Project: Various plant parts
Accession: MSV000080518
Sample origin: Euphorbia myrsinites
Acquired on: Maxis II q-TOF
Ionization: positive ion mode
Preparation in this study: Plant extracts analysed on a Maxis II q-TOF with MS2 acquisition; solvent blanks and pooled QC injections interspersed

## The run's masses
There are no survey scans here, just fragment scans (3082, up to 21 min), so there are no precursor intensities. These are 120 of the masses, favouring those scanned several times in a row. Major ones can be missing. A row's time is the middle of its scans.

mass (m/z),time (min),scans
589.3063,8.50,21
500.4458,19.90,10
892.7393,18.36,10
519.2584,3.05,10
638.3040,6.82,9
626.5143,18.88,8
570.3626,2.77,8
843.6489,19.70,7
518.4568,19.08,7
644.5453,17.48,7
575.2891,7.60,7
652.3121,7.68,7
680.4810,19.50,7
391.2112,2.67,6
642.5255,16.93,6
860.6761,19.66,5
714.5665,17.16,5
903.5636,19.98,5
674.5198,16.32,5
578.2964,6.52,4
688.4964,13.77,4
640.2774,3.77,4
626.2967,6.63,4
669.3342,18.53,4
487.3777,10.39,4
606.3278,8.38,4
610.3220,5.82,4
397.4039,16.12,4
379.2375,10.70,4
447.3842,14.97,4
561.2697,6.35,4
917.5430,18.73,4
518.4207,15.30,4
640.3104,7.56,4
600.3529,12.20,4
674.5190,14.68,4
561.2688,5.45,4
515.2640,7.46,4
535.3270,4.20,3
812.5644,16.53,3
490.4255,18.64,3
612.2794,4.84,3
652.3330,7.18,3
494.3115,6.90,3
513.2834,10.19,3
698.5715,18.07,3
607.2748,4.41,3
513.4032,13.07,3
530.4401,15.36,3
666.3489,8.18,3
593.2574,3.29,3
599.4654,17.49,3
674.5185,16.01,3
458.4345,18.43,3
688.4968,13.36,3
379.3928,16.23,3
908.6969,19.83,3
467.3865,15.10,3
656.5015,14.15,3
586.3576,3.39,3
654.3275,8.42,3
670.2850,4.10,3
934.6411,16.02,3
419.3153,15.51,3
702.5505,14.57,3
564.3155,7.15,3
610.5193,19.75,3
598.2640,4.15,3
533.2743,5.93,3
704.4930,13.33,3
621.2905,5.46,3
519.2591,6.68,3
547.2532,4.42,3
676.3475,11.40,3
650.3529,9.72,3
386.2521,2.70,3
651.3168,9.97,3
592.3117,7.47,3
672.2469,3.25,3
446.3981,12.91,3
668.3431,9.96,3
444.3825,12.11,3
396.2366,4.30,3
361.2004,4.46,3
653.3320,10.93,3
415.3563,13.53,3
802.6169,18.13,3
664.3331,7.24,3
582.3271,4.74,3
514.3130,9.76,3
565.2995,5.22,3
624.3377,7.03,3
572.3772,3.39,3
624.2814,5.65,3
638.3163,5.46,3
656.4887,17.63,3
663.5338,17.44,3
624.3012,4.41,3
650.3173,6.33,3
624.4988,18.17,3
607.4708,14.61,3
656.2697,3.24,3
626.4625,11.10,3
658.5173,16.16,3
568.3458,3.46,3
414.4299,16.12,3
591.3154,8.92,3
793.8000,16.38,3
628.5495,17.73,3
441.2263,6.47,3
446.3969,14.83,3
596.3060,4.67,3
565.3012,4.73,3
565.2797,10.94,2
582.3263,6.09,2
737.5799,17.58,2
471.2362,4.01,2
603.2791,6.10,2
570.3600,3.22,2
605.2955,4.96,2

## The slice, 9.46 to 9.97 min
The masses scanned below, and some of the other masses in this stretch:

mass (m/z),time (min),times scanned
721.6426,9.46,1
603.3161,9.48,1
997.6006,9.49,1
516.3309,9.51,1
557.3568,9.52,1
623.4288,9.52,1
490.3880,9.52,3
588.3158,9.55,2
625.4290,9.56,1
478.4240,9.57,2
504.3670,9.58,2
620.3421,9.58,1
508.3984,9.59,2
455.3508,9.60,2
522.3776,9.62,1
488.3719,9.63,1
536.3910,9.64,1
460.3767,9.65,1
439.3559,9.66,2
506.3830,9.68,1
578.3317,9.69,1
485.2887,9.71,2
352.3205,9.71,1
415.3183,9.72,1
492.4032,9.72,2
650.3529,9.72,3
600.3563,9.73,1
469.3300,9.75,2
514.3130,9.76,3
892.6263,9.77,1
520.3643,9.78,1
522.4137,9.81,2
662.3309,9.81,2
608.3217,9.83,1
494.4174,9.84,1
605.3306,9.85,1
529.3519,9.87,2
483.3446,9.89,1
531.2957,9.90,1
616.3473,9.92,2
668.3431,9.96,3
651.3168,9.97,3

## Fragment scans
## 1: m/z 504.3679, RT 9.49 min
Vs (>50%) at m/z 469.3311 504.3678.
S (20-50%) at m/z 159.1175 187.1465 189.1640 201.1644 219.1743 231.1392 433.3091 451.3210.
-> Tentative composition C30H50NO5+.
Assigned peaks: 504.3678 C30H50NO5+ (precursor) | 469.3311 C30H45O4+ | 451.3210 C30H43O3+ | 433.3091 C30H41O2+ | 219.1743 C15H23O+ | 189.1640 C14H21+ | 187.1465 C14H19+

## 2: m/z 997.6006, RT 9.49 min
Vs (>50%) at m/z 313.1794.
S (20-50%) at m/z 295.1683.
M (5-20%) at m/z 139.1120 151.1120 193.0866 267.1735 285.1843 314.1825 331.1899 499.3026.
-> Small ions: 151.1120 C10H15O+, 139.1120 C9H15O+.

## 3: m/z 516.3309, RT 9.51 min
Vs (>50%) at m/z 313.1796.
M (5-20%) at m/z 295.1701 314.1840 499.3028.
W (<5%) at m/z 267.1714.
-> Tentative composition C30H46NO6+.
Assigned peaks: 499.3028 C30H43O6+ | 313.1796 C20H25O3+

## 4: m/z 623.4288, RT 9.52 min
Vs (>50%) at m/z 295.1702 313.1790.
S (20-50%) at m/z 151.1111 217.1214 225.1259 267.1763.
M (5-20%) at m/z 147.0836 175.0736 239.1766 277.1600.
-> Unassigned.

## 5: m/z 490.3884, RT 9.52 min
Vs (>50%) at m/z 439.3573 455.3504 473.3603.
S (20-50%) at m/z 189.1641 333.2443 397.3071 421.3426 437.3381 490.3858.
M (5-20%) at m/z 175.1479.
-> The ion is C30H52NO4+.
Assigned peaks: 490.3858 C30H52NO4+ (precursor) | 473.3603 C30H49O4+ | 455.3504 C30H47O3+ | 437.3381 C30H45O2+ | 397.3071 C27H41O2+ | 175.1479 C13H19+

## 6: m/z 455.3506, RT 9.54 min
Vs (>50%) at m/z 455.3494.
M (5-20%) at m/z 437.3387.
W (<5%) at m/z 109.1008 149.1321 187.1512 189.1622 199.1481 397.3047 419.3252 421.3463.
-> The ion is C30H47O3+.

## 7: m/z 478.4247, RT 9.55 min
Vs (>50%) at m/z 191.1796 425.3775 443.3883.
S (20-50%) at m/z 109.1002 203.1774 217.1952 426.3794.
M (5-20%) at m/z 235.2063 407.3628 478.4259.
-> [M+NH4]+ of C30H52O3; a weak lead is Cabraleadiol, CC(C)(O)C1CCC(C)(C2CCC3(C)C2CCC2C4(C)CCC(O)C(C)(C)C4CCC23C)O1 or something close to it.
Assigned peaks: 478.4259 C30H56NO3+ (precursor) | 443.3883 C30H51O2+ | 425.3775 C30H49O+ | 217.1952 C16H25+ | 203.1774 C15H23+ | 191.1796 C14H23+ | 109.1002 C8H13+
Structure candidates for C30H52O3 [M+NH4]+, most likely first: Cabraleadiol, CC(C)(O)C1CCC(C)(C2CCC3(C)C2CCC2C4(C)CCC(O)C(C)(C)C4CCC23C)O1: 18% | C=C(CCC(O)C(C)(C)O)C1CCC2(C)C1CCC1C3(C)CCC(O)C(C)(C)C3CCC12C: 4% | Protopanaxadiol, CC(C)=CCCC(C)(O)C1CCC2(C)C1C(O)CC1C3(C)CCC(O)C(C)(C)C3CCC12C: 3% | not listed: 75%

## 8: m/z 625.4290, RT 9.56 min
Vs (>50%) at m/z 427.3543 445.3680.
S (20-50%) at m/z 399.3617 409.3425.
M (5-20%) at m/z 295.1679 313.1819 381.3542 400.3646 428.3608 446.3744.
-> C35H61O9+; most likely C35H60O9 as [M+H]+. No structure assigned.
Assigned peaks: 445.3680 C29H49O3+ | 428.3608 C29H48O2+• | 427.3543 C29H47O2+ | 399.3617 C28H47O+ | 295.1679 C20H23O2+

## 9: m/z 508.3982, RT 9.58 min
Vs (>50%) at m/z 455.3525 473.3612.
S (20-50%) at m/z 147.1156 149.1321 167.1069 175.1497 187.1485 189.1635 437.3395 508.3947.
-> C30H54NO5+; most likely C30H50O5 as [M+NH4]+. No structure assigned. This scan alone may not settle the call.
Assigned peaks: 508.3947 C30H54NO5+ (precursor) | 473.3612 C30H49O4+ | 455.3525 C30H47O3+ | 437.3395 C30H45O2+ | 189.1635 C14H21+ | 167.1069 C10H15O2+ | 147.1156 C11H15+

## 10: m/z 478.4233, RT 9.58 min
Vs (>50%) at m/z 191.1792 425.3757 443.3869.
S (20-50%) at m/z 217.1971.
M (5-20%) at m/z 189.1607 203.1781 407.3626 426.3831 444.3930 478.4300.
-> [M+NH4]+ of C30H52O3; a weak lead is Cabraleadiol, CC(C)(O)C1CCC(C)(C2CCC3(C)C2CCC2C4(C)CCC(O)C(C)(C)C4CCC23C)O1 or something close to it.
Assigned peaks: 443.3869 C30H51O2+ | 426.3831 C30H50O+• | 425.3757 C30H49O+ | 203.1781 C15H23+ | 191.1792 C14H23+
Structure candidates for C30H52O3 [M+NH4]+, most likely first: Cabraleadiol, CC(C)(O)C1CCC(C)(C2CCC3(C)C2CCC2C4(C)CCC(O)C(C)(C)C4CCC23C)O1: 18% | C=C(CCC(O)C(C)(C)O)C1CCC2(C)C1CCC1C3(C)CCC(O)C(C)(C)C3CCC12C: 4% | Protopanaxadiol, CC(C)=CCCC(C)(O)C1CCC2(C)C1C(O)CC1C3(C)CCC(O)C(C)(C)C3CCC12C: 3% | not listed: 75%

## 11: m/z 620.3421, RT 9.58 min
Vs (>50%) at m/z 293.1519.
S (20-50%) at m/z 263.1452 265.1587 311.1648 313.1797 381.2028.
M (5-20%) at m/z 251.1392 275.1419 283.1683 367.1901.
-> The ion is C33H50NO10+. This scan alone may not settle the call.
Assigned peaks: 381.2028 C24H29O4+ | 367.1901 C23H27O4+ | 313.1797 C20H25O3+ | 311.1648 C23H21N+• | 293.1519 C20H21O2+ | 283.1683 C19H23O2+ | 275.1419 C20H19O+ | 265.1587 C19H21O+

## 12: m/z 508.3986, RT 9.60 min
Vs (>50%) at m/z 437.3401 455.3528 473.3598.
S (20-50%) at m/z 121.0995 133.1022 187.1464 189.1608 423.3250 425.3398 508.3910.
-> The ion is C30H54NO5+. This scan alone may not settle the call.

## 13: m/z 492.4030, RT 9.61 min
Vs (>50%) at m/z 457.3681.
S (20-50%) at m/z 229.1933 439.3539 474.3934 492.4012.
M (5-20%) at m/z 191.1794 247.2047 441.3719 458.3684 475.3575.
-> Tentative composition C30H54NO4+.
Assigned peaks: 492.4012 C30H54NO4+ (precursor) | 474.3934 C30H52NO3+ | 457.3681 C30H49O3+ | 439.3539 C30H47O2+ | 247.2047 C17H27O+ | 229.1933 C17H25+ | 191.1794 C14H23+

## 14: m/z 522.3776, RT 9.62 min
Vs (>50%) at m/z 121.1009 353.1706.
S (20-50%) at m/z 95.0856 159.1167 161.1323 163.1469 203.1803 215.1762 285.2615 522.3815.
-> Tentative composition C30H52NO6+.

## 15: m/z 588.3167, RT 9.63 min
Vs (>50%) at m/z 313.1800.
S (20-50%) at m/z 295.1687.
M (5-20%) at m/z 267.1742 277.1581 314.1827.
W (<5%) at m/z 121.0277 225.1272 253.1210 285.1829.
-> Tentative composition C32H46NO9+.
Assigned peaks: 313.1800 C20H25O3+ | 295.1687 C20H23O2+ | 285.1829 C19H25O2+ | 277.1581 C20H21O+ | 267.1742 C19H23O+ | 253.1210 C17H17O2+ | 225.1272 C16H17O+ | 121.0277 C7H5O2+

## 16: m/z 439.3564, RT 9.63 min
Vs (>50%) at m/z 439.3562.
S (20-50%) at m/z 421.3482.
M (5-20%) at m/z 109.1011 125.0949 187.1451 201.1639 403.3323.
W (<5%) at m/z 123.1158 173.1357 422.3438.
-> The ion is C30H47O2+.
Assigned peaks: 439.3562 C30H47O2+ (precursor) | 403.3323 C30H43+ | 201.1639 C15H21+ | 125.0949 C8H13O+ | 123.1158 C9H15+ | 109.1011 C8H13+

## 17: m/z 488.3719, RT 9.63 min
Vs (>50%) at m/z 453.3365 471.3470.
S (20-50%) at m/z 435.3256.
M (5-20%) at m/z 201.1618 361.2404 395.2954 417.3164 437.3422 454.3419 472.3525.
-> C30H50NO4+; most likely C30H46O4 as [M+NH4]+. No structure assigned.
Assigned peaks: 471.3470 C30H47O4+ | 453.3365 C30H45O3+ | 435.3256 C30H43O2+ | 201.1618 C15H21+

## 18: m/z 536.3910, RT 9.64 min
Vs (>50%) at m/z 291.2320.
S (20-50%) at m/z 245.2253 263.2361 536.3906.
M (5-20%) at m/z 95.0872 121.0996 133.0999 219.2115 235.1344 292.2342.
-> No confident match or formula.

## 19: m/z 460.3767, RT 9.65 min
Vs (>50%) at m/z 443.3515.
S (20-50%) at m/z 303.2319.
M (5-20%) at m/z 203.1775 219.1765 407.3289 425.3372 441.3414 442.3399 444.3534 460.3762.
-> C29H50NO3+; most likely C29H46O3 as [M+NH4]+. No structure assigned.
Assigned peaks: 460.3762 C29H50NO3+ (precursor) | 443.3515 C29H47O3+ | 425.3372 C29H45O2+ | 407.3289 C29H43O+ | 303.2319 C20H31O2+ | 203.1775 C15H23+

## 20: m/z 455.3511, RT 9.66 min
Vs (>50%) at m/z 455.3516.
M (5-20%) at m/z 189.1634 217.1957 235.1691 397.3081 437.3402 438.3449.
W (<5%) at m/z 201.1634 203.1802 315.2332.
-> The ion is C30H47O3+.
Assigned peaks: 455.3516 C30H47O3+ (precursor) | 437.3402 C30H45O2+ | 397.3081 C27H41O2+ | 235.1691 C15H23O2+ | 201.1634 C15H21+ | 189.1634 C14H21+
Structure candidates for C30H46O3 [M+H]+, most likely first: Abruslactone A, CC12CC(OC1=O)C1(C)CCC3(C)C(=CCC4C5(C)CCC(O)C(C)(C)C5CCC43C)C1C2: 8% | 3-Hydroxy-11-ursen-28,13-olide, CC1CCC23CCC4(C)C5(C)CCC6C(C)(C)C(O)CCC6(C)C5C=CC4(OC2=O)C3C1C: 6% | not listed: 86%

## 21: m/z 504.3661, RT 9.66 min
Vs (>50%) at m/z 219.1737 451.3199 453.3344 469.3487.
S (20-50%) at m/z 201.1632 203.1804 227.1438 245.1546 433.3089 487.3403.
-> Tentative composition C30H50NO5+.

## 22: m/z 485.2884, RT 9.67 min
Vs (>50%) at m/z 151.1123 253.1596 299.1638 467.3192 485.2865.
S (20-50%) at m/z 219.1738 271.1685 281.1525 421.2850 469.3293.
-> C29H41O6+; most likely C29H40O6 as [M+H]+. No structure assigned.

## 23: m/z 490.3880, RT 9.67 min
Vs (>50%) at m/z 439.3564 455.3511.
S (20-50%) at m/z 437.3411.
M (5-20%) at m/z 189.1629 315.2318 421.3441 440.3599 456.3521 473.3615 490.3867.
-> The ion is C30H52NO4+.
Assigned peaks: 490.3867 C30H52NO4+ (precursor) | 473.3615 C30H49O4+ | 455.3511 C30H47O3+ | 437.3411 C30H45O2+ | 315.2318 C21H31O2+ | 189.1629 C14H21+

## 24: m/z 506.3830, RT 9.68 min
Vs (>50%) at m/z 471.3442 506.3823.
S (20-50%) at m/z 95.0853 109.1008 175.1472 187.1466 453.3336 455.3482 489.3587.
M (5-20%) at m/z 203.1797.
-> Tentative composition C30H52NO5+.
Assigned peaks: 506.3823 C30H52NO5+ (precursor) | 471.3442 C30H47O4+ | 453.3336 C30H45O3+ | 187.1466 C14H19+ | 175.1472 C13H19+ | 109.1008 C8H13+ | 95.0853 C7H11+

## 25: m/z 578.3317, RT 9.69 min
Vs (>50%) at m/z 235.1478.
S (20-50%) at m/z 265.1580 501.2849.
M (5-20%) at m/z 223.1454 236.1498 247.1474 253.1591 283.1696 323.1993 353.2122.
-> Tentative composition C31H48NO9+.
Assigned peaks: 501.2849 C29H41O7+ | 323.1993 C22H27O2+ | 283.1696 C19H23O2+ | 265.1580 C19H21O+ | 253.1591 C18H21O+ | 247.1474 C19H19+ | 235.1478 C18H19+

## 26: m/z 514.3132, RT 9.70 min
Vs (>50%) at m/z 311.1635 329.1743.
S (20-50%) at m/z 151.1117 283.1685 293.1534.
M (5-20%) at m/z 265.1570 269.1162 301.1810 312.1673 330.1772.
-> Small ions: 151.1117 C10H15O+.

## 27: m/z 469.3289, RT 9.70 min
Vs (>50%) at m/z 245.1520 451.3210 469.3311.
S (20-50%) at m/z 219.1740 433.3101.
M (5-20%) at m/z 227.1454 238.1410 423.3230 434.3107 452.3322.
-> The ion is C30H45O4+.
Assigned peaks: 469.3311 C30H45O4+ (precursor) | 451.3210 C30H43O3+ | 433.3101 C30H41O2+ | 423.3230 C29H43O2+ | 245.1520 C16H21O2+ | 219.1740 C15H23O+

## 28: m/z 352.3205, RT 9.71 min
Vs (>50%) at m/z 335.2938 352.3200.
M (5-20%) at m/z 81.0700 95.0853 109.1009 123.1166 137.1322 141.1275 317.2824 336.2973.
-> The ion is C22H42NO2+.
Assigned peaks: 352.3200 C22H42NO2+ (precursor) | 335.2938 C22H39O2+ | 317.2824 C22H37O+ | 141.1275 C9H17O+ | 137.1322 C10H17+ | 123.1166 C9H15+ | 109.1009 C8H13+ | 95.0853 C7H11+ | 81.0700 C6H9+

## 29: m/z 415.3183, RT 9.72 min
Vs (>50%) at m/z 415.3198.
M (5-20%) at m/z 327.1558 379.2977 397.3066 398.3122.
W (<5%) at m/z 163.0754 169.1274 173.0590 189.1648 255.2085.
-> Tentative composition C27H43O3+.

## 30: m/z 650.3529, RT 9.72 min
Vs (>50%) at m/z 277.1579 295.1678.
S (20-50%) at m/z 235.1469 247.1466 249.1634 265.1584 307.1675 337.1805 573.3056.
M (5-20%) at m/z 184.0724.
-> The ion is C34H52NO11+.
Assigned peaks: 573.3056 C32H45O9+ | 337.1805 C25H23N+• | 307.1675 C21H23O2+ | 295.1678 C20H23O2+ | 277.1579 C20H21O+ | 265.1584 C19H21O+ | 249.1634 C19H21+ | 247.1466 C19H19+ | 235.1469 C18H19+

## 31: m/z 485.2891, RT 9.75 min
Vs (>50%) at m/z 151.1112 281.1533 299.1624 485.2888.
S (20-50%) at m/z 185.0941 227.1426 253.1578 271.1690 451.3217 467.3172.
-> C29H41O6+; most likely C29H40O6 as [M+H]+. No structure assigned.
Assigned peaks: 485.2888 C29H41O6+ (precursor) | 299.1624 C19H23O3+ | 281.1533 C19H21O2+ | 271.1690 C18H23O2+ | 253.1578 C18H21O+ | 227.1426 C16H19O+ | 185.0941 C13H13O+ | 151.1112 C10H15O+

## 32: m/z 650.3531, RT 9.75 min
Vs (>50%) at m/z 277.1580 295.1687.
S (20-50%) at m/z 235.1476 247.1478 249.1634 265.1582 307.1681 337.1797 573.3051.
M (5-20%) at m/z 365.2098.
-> C34H52NO11+; most likely C34H48O11 as [M+NH4]+. No structure assigned.
Assigned peaks: 573.3051 C32H45O9+ | 365.2098 C24H29O3+ | 337.1797 C22H25O3+ | 307.1681 C21H23O2+ | 295.1687 C20H23O2+ | 277.1580 C20H21O+ | 265.1582 C19H21O+ | 249.1634 C19H21+ | 247.1478 C19H19+ | 235.1476 C18H19+

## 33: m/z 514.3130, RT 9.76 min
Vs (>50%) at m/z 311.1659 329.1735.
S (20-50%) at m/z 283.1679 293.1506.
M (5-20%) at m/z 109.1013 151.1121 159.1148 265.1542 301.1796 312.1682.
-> Small ions: 109.1013 C8H13+.

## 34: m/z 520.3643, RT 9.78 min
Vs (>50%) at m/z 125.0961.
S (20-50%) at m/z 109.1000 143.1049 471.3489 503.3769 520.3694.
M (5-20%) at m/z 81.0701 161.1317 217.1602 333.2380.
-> Small ions: 125.0961 C8H13O+, 109.1000 C8H13+, 81.0701 C6H9+.

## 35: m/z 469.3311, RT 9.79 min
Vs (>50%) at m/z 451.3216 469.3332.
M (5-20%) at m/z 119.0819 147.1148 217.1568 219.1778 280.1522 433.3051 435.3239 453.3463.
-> Unassigned.

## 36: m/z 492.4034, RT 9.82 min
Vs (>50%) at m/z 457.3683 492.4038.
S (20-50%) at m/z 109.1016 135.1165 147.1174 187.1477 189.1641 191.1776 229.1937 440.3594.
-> C30H54NO4+; most likely C30H50O4 as [M+NH4]+. No structure assigned.

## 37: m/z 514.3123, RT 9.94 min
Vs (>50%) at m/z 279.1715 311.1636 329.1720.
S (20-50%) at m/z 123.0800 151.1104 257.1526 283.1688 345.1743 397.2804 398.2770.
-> Unknown.

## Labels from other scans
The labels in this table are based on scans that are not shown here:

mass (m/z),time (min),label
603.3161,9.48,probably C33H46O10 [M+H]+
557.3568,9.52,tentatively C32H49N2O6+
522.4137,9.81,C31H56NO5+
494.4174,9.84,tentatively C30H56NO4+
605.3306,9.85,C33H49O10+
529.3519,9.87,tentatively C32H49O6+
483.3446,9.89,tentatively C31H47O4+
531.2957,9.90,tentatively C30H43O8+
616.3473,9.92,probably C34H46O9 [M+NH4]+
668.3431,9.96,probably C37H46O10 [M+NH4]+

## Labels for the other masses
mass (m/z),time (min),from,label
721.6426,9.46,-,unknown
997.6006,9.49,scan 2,unknown
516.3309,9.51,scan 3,tentatively C30H46NO6+
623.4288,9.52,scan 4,unknown
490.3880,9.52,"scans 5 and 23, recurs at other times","C30H52NO4+ (perhaps background, or a peak's tail)"
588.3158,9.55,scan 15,tentatively C32H46NO9+
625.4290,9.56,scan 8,probably C35H60O9 [M+H]+
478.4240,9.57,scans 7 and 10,"tentatively Cabraleadiol or an isomer, C30H52O3 [M+NH4]+"
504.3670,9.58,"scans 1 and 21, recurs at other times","tentatively C30H50NO5+ (perhaps background, or a peak's tail)"
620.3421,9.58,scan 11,probably C33H50NO10+
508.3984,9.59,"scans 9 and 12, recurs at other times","probably C30H50O5 [M+NH4]+ (perhaps background, or a peak's tail)"
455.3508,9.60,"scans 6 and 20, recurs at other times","probably C30H47O3+ (perhaps background, or a peak's tail)"
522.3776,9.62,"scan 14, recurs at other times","tentatively C30H52NO6+ (perhaps background, or a peak's tail)"
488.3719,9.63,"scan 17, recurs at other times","probably C30H46O4 [M+NH4]+ (perhaps background, or a peak's tail)"
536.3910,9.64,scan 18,unknown
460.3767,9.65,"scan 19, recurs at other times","probably C29H46O3 [M+NH4]+ (perhaps background, or a peak's tail)"
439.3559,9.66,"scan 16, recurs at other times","C30H47O2+ (perhaps background, or a peak's tail)"
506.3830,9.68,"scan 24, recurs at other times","tentatively C30H52NO5+ (perhaps background, or a peak's tail)"
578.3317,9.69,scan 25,tentatively C31H48NO9+
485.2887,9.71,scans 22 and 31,probably C29H40O6 [M+H]+
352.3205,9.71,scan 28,C22H42NO2+
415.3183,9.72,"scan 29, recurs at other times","tentatively C27H43O3+ (perhaps background, or a peak's tail)"
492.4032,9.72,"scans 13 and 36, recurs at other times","probably C30H50O4 [M+NH4]+ (perhaps background, or a peak's tail)"
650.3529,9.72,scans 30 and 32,probably C34H48O11 [M+NH4]+
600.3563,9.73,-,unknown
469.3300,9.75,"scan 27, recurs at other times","C30H45O4+ (perhaps background, or a peak's tail)"
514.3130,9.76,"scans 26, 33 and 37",unknown
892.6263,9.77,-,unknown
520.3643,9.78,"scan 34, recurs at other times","unknown (perhaps background, or a peak's tail)"
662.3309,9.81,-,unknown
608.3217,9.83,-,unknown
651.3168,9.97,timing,probably [M+H]+ of the molecule that gives 668.3431 (C37H46O10)

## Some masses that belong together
- At 9.96 min, 2 masses probably come from one molecule, C37H46O10: 668.3431 [M+NH4]+ and 651.3168 [M+H]+.